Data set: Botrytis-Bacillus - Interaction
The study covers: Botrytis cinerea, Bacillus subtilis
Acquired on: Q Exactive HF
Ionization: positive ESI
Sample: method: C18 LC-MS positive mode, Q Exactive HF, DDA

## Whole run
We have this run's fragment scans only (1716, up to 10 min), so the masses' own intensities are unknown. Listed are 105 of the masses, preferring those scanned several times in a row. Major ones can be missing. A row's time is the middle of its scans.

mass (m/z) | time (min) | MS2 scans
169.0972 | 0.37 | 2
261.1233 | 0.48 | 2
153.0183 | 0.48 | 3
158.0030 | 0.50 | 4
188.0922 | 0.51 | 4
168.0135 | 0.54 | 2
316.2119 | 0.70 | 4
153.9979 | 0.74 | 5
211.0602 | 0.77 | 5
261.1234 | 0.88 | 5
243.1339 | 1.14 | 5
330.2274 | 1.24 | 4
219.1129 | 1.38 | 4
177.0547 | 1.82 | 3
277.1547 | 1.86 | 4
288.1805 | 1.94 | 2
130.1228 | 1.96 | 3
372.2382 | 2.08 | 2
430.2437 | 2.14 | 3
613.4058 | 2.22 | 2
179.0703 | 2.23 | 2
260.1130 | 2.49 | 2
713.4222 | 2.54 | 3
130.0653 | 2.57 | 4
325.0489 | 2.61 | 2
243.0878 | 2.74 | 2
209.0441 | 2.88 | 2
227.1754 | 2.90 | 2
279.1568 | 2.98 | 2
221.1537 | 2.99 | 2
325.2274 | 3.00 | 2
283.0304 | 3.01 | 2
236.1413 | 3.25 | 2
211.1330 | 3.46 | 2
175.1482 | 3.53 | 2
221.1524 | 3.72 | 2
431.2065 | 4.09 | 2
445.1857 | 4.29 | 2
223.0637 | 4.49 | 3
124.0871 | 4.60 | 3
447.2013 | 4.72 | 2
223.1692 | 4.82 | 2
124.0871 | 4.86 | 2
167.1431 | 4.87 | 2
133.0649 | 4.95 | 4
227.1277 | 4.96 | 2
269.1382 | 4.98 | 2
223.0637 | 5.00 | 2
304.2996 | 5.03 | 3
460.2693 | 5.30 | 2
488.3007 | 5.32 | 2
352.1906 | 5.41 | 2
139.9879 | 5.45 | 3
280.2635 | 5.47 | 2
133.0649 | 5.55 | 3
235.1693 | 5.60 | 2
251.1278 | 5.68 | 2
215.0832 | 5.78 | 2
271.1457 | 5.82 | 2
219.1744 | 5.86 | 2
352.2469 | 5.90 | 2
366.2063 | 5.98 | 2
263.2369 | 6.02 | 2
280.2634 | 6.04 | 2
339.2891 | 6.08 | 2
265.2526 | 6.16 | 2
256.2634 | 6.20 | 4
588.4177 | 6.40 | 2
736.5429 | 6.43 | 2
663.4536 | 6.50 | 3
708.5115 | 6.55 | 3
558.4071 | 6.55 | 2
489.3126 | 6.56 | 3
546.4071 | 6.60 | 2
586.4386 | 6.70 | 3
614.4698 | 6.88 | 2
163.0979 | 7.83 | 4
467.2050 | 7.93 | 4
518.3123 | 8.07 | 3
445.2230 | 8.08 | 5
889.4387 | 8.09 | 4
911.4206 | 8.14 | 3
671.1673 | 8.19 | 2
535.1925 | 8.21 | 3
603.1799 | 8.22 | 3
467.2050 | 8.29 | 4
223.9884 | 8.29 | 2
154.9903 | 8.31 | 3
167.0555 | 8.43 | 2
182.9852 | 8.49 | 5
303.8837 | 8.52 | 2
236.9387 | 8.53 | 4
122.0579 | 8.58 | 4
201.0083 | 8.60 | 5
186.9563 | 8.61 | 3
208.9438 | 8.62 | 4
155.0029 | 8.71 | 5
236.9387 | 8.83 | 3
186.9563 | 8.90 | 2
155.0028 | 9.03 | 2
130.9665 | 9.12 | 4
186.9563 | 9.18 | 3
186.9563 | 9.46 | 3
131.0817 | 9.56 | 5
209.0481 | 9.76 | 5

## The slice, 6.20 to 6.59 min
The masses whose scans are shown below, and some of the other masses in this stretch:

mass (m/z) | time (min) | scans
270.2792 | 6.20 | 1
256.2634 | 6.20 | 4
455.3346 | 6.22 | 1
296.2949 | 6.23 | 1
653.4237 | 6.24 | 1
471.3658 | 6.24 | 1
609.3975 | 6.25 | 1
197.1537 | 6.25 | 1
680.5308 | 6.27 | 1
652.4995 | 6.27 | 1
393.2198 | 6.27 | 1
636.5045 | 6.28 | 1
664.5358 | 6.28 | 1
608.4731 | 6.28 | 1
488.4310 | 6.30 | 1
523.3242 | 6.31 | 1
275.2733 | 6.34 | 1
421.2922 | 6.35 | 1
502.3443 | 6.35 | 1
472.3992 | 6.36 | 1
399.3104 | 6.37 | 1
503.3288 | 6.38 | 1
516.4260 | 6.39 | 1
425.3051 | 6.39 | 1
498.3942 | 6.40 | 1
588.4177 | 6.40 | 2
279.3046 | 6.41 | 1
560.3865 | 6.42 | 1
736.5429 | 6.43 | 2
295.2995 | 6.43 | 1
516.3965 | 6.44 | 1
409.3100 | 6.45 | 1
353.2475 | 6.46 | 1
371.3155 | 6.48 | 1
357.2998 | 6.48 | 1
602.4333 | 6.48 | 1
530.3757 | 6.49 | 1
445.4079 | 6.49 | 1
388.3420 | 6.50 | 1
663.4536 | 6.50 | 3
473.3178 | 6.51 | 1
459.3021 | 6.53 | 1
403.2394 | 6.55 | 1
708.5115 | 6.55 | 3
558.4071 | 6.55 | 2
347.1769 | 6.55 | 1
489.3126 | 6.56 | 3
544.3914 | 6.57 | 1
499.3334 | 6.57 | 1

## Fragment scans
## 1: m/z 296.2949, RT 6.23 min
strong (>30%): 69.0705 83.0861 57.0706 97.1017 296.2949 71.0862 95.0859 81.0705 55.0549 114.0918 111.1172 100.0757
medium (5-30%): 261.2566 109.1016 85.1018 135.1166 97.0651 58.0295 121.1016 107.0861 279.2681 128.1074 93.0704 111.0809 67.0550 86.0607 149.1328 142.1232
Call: Ion formula C19H38NO+; adduct and structure open. Class: Fatty Acyls.
Assigned peaks: 296.2949 precursor; 149.1328 C11H17+; 142.1232 C8H16NO+ (C11H22 lost); 135.1166 C10H15+; 128.1074 C7H14NO+ (C12H24 lost); 121.1016 C9H13+; 114.0918 C6H12NO+ (C13H26 lost); 111.1172 C8H15+ (C11H23NO lost); 111.0809 C7H11O+ (C12H27N lost); 109.1016 C8H13+ (C11H25NO lost); 107.0861 C8H11+; 100.0757 C5H10NO+ (C14H28 lost); 97.1017 C7H13+ (C12H25NO lost); 97.0651 C6H9O+ (C13H29N lost); 95.0859 C7H11+; 93.0704 C7H9+; 86.0607 C4H8NO+; 85.1018 C6H13+; 83.0861 C6H11+; 81.0705 C6H9+; 71.0862 C5H11+; 69.0705 C5H9+; 67.0550 C5H7+; 58.0295 C2H4NO+; 57.0706 C4H9+; 55.0549 C4H7+

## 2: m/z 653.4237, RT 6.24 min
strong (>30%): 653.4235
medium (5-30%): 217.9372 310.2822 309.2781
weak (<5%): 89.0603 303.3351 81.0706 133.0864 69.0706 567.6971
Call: Fragments with one fitting formula: 133.0864 C6H13O3+, 89.0603 C4H9O2+. No formula scored well. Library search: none.

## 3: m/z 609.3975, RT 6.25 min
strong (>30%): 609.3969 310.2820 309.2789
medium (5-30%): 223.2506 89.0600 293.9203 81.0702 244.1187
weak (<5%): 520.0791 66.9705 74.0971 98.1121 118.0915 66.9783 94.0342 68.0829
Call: Fragments with one fitting formula: 89.0600 C4H9O2+, 81.0702 C6H9+, 74.0971 C4H12N+. No formula scored well. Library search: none.

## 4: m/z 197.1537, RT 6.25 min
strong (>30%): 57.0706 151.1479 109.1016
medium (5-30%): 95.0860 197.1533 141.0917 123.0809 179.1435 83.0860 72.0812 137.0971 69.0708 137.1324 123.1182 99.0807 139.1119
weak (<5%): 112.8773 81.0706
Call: Likely formula C12H20O2 ([M+H]+, ion C12H21O2+).
Possible structures for C12H20O2 [M+H]+ (probability): 3,4,5-Trimethyl-5-pentyl-5H-furan-2-one, CCCCCC1(C)OC(=O)C(C)=C1C, p=5%; 5-(2,2-dimethylpropyl)-2,2,4-trimethylfuran-3-one, CC1=C(CC(C)(C)C)OC(C)(C)C1=O, p=4%; 2,4-ditert-butyl-2H-furan-5-one, CC(C)(C)C1=CC(C(C)(C)C)OC1=O, p=3%; 2,3-ditert-butyl-2H-furan-5-one, CC(C)(C)C1=CC(=O)OC1C(C)(C)C, p=3%; other, p=85%
Assigned peaks: 197.1533 precursor; 179.1435 C12H19O+ (H2O lost); 151.1479 C11H19+ (CH2O2 lost); 141.0917 C8H13O2+ (C4H8 lost); 139.1119 C9H15O+ (C3H6O lost); 137.1324 C10H17+ (C2H4O2 lost); 137.0971 C9H13O+ (C3H8O lost); 123.0809 C8H11O+ (C4H10O lost); 109.1016 C8H13+ (C4H8O2 lost); 99.0807 C6H11O+ (C6H10O lost); 95.0860 C7H11+ (C5H10O2 lost); 83.0860 C6H11+ (C6H10O2 lost); 81.0706 C6H9+ (C6H12O2 lost); 69.0708 C5H9+ (C7H12O2 lost); 57.0706 C4H9+ (C8H12O2 lost)

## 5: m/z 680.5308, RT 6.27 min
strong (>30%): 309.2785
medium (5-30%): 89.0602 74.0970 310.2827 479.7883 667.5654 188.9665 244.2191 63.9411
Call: Likely formula C36H70O10 ([M+NH4]+, ion C36H74NO10+).

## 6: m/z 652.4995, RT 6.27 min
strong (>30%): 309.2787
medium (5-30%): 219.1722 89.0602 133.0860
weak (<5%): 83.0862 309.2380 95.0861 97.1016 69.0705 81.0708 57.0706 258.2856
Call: Ion formula C34H70NO10+; adduct and structure open.

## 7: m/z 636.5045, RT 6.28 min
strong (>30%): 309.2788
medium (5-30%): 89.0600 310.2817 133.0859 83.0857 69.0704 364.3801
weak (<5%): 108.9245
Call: Likely formula C34H66O9 ([M+NH4]+, ion C34H70NO9+).
Possible structures for C34H66O9 [M+NH4]+ (probability): CCCCCCCCC=CCCCCCCCC(=O)OCCOCCOCCOCCOCCOCCOCCOCC (in silico), p=20%; other, p=80%
Assigned peaks: 309.2788 C20H37O2+; 83.0857 C6H11+; 69.0704 C5H9+

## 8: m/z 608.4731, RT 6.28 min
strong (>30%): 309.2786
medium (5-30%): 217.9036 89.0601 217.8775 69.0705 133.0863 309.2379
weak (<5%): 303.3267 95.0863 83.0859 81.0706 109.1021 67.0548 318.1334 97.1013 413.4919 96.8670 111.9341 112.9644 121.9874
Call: Likely formula C32H62O9 ([M+NH4]+, ion C32H66NO9+).

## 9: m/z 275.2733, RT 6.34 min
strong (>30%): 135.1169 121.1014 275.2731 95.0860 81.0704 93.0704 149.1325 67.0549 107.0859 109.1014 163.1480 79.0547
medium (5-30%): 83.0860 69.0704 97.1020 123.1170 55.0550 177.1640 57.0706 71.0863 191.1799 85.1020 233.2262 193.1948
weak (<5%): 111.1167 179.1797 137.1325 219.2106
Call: Ion formula C20H35+; adduct and structure open.
Assigned peaks: 275.2731 precursor; 233.2262 C17H29+ (C3H6 lost); 219.2106 C16H27+ (C4H8 lost); 193.1948 C14H25+ (C6H10 lost); 191.1799 C14H23+ (C6H12 lost); 179.1797 C13H23+ (C7H12 lost); 177.1640 C13H21+ (C7H14 lost); 163.1480 C12H19+ (C8H16 lost); 149.1325 C11H17+ (C9H18 lost); 137.1325 C10H17+ (C10H18 lost); 135.1169 C10H15+ (C10H20 lost); 123.1170 C9H15+ (C11H20 lost); 121.1014 C9H13+ (C11H22 lost); 111.1167 C8H15+ (C12H20 lost); 109.1014 C8H13+ (C12H22 lost); 107.0859 C8H11+ (C12H24 lost); 97.1020 C7H13+ (C13H22 lost); 95.0860 C7H11+ (C13H24 lost); 93.0704 C7H9+ (C13H26 lost); 85.1020 C6H13+ (C14H22 lost); 83.0860 C6H11+ (C14H24 lost); 81.0704 C6H9+ (C14H26 lost); 79.0547 C6H7+ (C14H28 lost); 71.0863 C5H11+; 69.0704 C5H9+; 67.0549 C5H7+; 57.0706 C4H9+; 55.0550 C4H7+

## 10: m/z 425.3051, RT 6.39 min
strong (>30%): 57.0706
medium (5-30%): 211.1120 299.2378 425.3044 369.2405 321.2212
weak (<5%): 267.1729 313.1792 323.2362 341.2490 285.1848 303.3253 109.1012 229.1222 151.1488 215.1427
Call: Ion formula C28H41O3+; adduct and structure open.
Assigned peaks: 425.3044 precursor; 299.2378 C21H31O+ (C7H10O2 lost); 211.1120 C15H15O+; 57.0706 C4H9+

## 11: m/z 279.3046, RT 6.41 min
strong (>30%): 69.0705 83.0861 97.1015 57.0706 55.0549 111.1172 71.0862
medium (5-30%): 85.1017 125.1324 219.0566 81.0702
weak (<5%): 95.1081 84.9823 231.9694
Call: Ion formula C20H39+; adduct and structure open.
Assigned peaks: 125.1324 C9H17+ (C11H22 lost); 111.1172 C8H15+ (C12H24 lost); 97.1015 C7H13+ (C13H26 lost); 85.1017 C6H13+ (C14H26 lost); 83.0861 C6H11+ (C14H28 lost); 81.0702 C6H9+ (C14H30 lost); 71.0862 C5H11+; 69.0705 C5H9+; 57.0706 C4H9+; 55.0549 C4H7+

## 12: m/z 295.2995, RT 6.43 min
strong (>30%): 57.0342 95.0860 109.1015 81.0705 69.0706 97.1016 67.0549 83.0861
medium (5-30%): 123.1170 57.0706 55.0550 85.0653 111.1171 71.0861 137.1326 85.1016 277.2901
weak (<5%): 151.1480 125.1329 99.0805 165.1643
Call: Ion formula C20H39O+; adduct and structure open.
Assigned peaks: 277.2901 C20H37+ (H2O lost); 151.1480 C11H19+ (C9H20O lost); 137.1326 C10H17+ (C10H22O lost); 123.1170 C9H15+ (C11H24O lost); 111.1171 C8H15+ (C12H24O lost); 109.1015 C8H13+ (C12H26O lost); 97.1016 C7H13+ (C13H26O lost); 95.0860 C7H11+; 85.1016 C6H13+; 85.0653 C5H9O+; 83.0861 C6H11+; 81.0705 C6H9+; 71.0861 C5H11+; 69.0706 C5H9+; 67.0549 C5H7+; 57.0706 C4H9+; 57.0342 C3H5O+; 55.0550 C4H7+

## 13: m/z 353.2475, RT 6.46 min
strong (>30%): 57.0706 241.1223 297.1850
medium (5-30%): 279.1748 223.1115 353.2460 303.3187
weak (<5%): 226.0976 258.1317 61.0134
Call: Likely formula C24H32O2 ([M+H]+, ion C24H33O2+).
Possible structures for C24H32O2 [M+H]+ (probability): CC(C)(C)C1=CC(=C2C=C(C(C)(C)C)C(=O)C(C(C)(C)C)=C2)C=CC1=O, p=34%; other, p=66%
Assigned peaks: 353.2460 precursor; 297.1850 C20H25O2+ (C4H8 lost); 279.1748 C20H23O+ (C4H10O lost); 241.1223 C16H17O2+ (C8H16 lost); 223.1115 C16H15O+ (C8H18O lost); 57.0706 C4H9+

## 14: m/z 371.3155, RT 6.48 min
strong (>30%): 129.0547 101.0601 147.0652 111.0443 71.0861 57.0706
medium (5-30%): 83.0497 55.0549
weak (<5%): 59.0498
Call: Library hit: Di(2-ethylhexyl) adipate; C22H42O4; [M+H]+; CCCCC(CC)COC(=O)CCCCC(=O)OCC(CC)CCCC.
Assigned peaks: 147.0652 C6H11O4+; 129.0547 C6H9O3+; 111.0443 C6H7O2+; 101.0601 C5H9O2+; 83.0497 C5H7O+; 71.0861 C5H11+; 57.0706 C4H9+ from *CCCC; 55.0549 C4H7+

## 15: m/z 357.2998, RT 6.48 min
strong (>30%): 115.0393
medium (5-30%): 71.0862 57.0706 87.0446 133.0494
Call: Likely formula C21H40O4 ([M+H]+, ion C21H41O4+). Class: Fatty Acyls.
Possible structures for C21H40O4 [M+H]+ (probability): bis(2-ethylhexyl) pentanedioate, CCCCC(CC)COC(=O)CCCC(=O)OCC(CC)CCCC, p=14%; bis(2-ethylhexyl) 2-methylbutanedioate, CCCCC(CC)COC(=O)CC(C)C(=O)OCC(CC)CCCC, p=3%; other, p=83%
Assigned peaks: 133.0494 C5H9O4+; 115.0393 C5H7O3+; 87.0446 C4H7O2+; 71.0862 C5H11+; 57.0706 C4H9+

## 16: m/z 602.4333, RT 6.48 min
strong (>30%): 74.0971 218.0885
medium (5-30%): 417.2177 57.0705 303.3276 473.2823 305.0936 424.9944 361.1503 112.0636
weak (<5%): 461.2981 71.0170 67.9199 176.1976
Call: Fragments with one fitting formula: 74.0971 C4H12N+, 57.0705 C4H9+. No formula scored well. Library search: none.

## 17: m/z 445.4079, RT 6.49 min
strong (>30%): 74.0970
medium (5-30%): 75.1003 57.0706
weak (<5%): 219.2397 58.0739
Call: Ion formula C26H54NO4+; adduct and structure open. The selected precursor is its M+1 isotope peak.

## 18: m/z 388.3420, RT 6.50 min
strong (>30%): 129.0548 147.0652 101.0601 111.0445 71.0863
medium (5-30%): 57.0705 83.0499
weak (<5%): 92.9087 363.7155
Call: Appears at about the same time as scan 14, and together they fit one molecule, C22H42O4, as [M+H]+ there and [M+NH4]+ here. [M+NH4]+ of C22H42O4: Di(2-ethylhexyl) adipate, CCCCC(CC)COC(=O)CCCCC(=O)OCC(CC)CCCC. Class: Fatty Acyls.
Possible structures for C22H42O4 [M+NH4]+ (probability): Di(2-ethylhexyl) adipate, CCCCC(CC)COC(=O)CCCCC(=O)OCC(CC)CCCC, p=93%; other, p=7%
Assigned peaks: 147.0652 C6H11O4+; 129.0548 C6H9O3+; 111.0445 C6H7O2+; 101.0601 C5H9O2+; 83.0499 C5H7O+; 71.0863 C5H11+; 57.0705 C4H9+ from *CCCC

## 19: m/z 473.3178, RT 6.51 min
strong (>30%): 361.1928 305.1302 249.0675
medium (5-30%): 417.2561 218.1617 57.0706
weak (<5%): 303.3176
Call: Likely formula C29H45O3P ([M+H]+, ion C29H46O3P+). Class: Benzene and substituted derivatives.
Possible structures for C29H45O3P [M+H]+ (probability): CC(C)(C)c1ccc(OP(C)(=O)Oc2ccc(C(C)(C)C)cc2C(C)(C)C)c(C(C)(C)C)c1, p=25%; bis(2,4-ditert-butylphenyl) methyl phosphite, COP(Oc1ccc(C(C)(C)C)cc1C(C)(C)C)Oc1ccc(C(C)(C)C)cc1C(C)(C)C, p=14%; Cc1cc(C(C)(C)C)c(OP(O)Oc2ccc(C(C)(C)C)cc2C(C)(C)C)c(C(C)(C)C)c1, p=11%; other, p=50%
Assigned peaks: 417.2561 C25H38O3P+ (C4H8 lost); 361.1928 C21H30O3P+ (C8H16 lost); 305.1302 C17H22O3P+ (C12H24 lost); 249.0675 C13H14O3P+; 57.0706 C4H9+

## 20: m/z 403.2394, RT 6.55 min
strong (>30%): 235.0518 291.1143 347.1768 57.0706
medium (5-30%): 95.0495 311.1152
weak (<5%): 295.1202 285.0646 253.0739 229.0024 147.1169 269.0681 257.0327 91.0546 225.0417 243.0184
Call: Likely formula C24H35O3P ([M+H]+, ion C24H36O3P+). Class: Benzene and substituted derivatives.
Possible structures for C24H35O3P [M+H]+ (probability): CC(C)(C)c1ccc(OP(O)Oc2ccccc2C(C)(C)C)c(C(C)(C)C)c1, p=10%; CC(C)(C)c1cc(C(C)(C)C)c(OP(O)Oc2ccccc2)c(C(C)(C)C)c1 (in silico), p=4%; CC(C)(C)c1ccc(OP(O)Oc2ccc(C(C)(C)C)cc2C(C)(C)C)cc1, p=3%; other, p=83%
Assigned peaks: 291.1143 C16H20O3P+ (C8H16 lost); 235.0518 C12H12O3P+ (C12H24 lost); 57.0706 C4H9+

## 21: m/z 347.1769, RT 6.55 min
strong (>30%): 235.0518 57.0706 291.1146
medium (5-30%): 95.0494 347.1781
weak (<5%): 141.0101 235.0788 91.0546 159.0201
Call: Likely formula C20H27O3P ([M+H]+, ion C20H28O3P+). Class: Benzene and substituted derivatives.
Possible structures for C20H27O3P [M+H]+ (probability): CC(C)(C)c1ccc(O[PH](=O)Oc2ccc(C(C)(C)C)cc2)cc1 (in silico), p=11%; bis(4-butan-2-ylphenyl) hydrogen phosphite, CCC(C)c1ccc(OP(O)Oc2ccc(C(C)CC)cc2)cc1, p=6%; bis(3-tert-butylphenyl) hydrogen phosphite, CC(C)(C)c1cccc(OP(O)Oc2cccc(C(C)(C)C)c2)c1, p=4%; CC(C)(C)c1ccccc1O[PH](=O)Oc1ccccc1C(C)(C)C (in silico), p=3%; (4-tert-butylphenoxy)-(4-tert-butylphenyl)phosphinic acid, CC(C)(C)c1ccc(OP(=O)(O)c2ccc(C(C)(C)C)cc2)cc1, p=3%; other, p=73%
Assigned peaks: 347.1781 precursor; 291.1146 C16H20O3P+ (C4H8 lost); 235.0518 C12H12O3P+ (C8H16 lost); 57.0706 C4H9+

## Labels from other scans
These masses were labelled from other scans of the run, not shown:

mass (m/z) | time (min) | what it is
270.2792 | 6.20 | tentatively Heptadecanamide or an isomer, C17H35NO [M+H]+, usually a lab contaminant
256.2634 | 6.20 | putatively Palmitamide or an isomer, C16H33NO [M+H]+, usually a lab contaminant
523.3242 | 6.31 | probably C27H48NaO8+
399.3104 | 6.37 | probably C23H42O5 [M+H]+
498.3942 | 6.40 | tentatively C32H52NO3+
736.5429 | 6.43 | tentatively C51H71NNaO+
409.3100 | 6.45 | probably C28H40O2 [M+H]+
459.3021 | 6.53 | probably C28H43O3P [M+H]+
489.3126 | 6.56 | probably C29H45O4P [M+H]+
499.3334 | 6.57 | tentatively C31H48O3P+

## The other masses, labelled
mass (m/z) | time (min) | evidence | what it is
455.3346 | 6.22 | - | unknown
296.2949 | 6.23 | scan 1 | C19H38NO+
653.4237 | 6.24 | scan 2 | unknown
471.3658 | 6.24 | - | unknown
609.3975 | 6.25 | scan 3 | unknown
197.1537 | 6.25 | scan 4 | probably C12H20O2 [M+H]+
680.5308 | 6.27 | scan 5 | probably C36H70O10 [M+NH4]+
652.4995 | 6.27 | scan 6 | probably C34H70NO10+
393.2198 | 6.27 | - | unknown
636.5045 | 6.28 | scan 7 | probably C34H66O9 [M+NH4]+
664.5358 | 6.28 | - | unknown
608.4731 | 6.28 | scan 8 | probably C32H62O9 [M+NH4]+
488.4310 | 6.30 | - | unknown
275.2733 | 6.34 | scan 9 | C20H35+
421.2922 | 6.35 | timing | probably [M+Na]+ of the molecule that gives 399.3104 (C23H42O5)
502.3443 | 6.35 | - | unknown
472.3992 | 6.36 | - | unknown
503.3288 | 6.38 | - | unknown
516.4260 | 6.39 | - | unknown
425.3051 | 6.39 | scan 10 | C28H41O3+
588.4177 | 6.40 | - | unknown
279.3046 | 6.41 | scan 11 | C20H39+
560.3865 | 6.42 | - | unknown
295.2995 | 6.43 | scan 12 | C20H39O+
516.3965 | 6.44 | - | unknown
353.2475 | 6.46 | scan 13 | probably C24H32O2 [M+H]+
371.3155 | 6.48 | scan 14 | putatively Di(2-ethylhexyl) adipate, C22H42O4 [M+H]+, usually a lab contaminant
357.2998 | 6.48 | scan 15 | probably C21H40O4 [M+H]+
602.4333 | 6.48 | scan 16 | unknown
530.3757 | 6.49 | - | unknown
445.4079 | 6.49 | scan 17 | perhaps an isotope peak of C26H54NO4+
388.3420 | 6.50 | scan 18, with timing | probably [M+NH4]+ of the molecule that gives 371.3155 (putatively Di(2-ethylhexyl) adipate), usually a lab contaminant
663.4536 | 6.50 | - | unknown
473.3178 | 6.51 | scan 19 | probably C29H45O3P [M+H]+
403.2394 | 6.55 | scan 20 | probably C24H35O3P [M+H]+
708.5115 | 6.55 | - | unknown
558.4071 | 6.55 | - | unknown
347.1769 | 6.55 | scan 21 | probably C20H27O3P [M+H]+
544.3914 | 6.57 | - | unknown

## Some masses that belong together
- At 6.37 min, 2 masses probably come from one molecule, C23H42O5: 399.3104 [M+H]+ and 421.2922 [M+Na]+.
- At 6.48 min, 2 masses probably come from one molecule, putatively Di(2-ethylhexyl) adipate (C22H42O4), usually a lab contaminant: 371.3155 [M+H]+ and 388.3420 [M+NH4]+.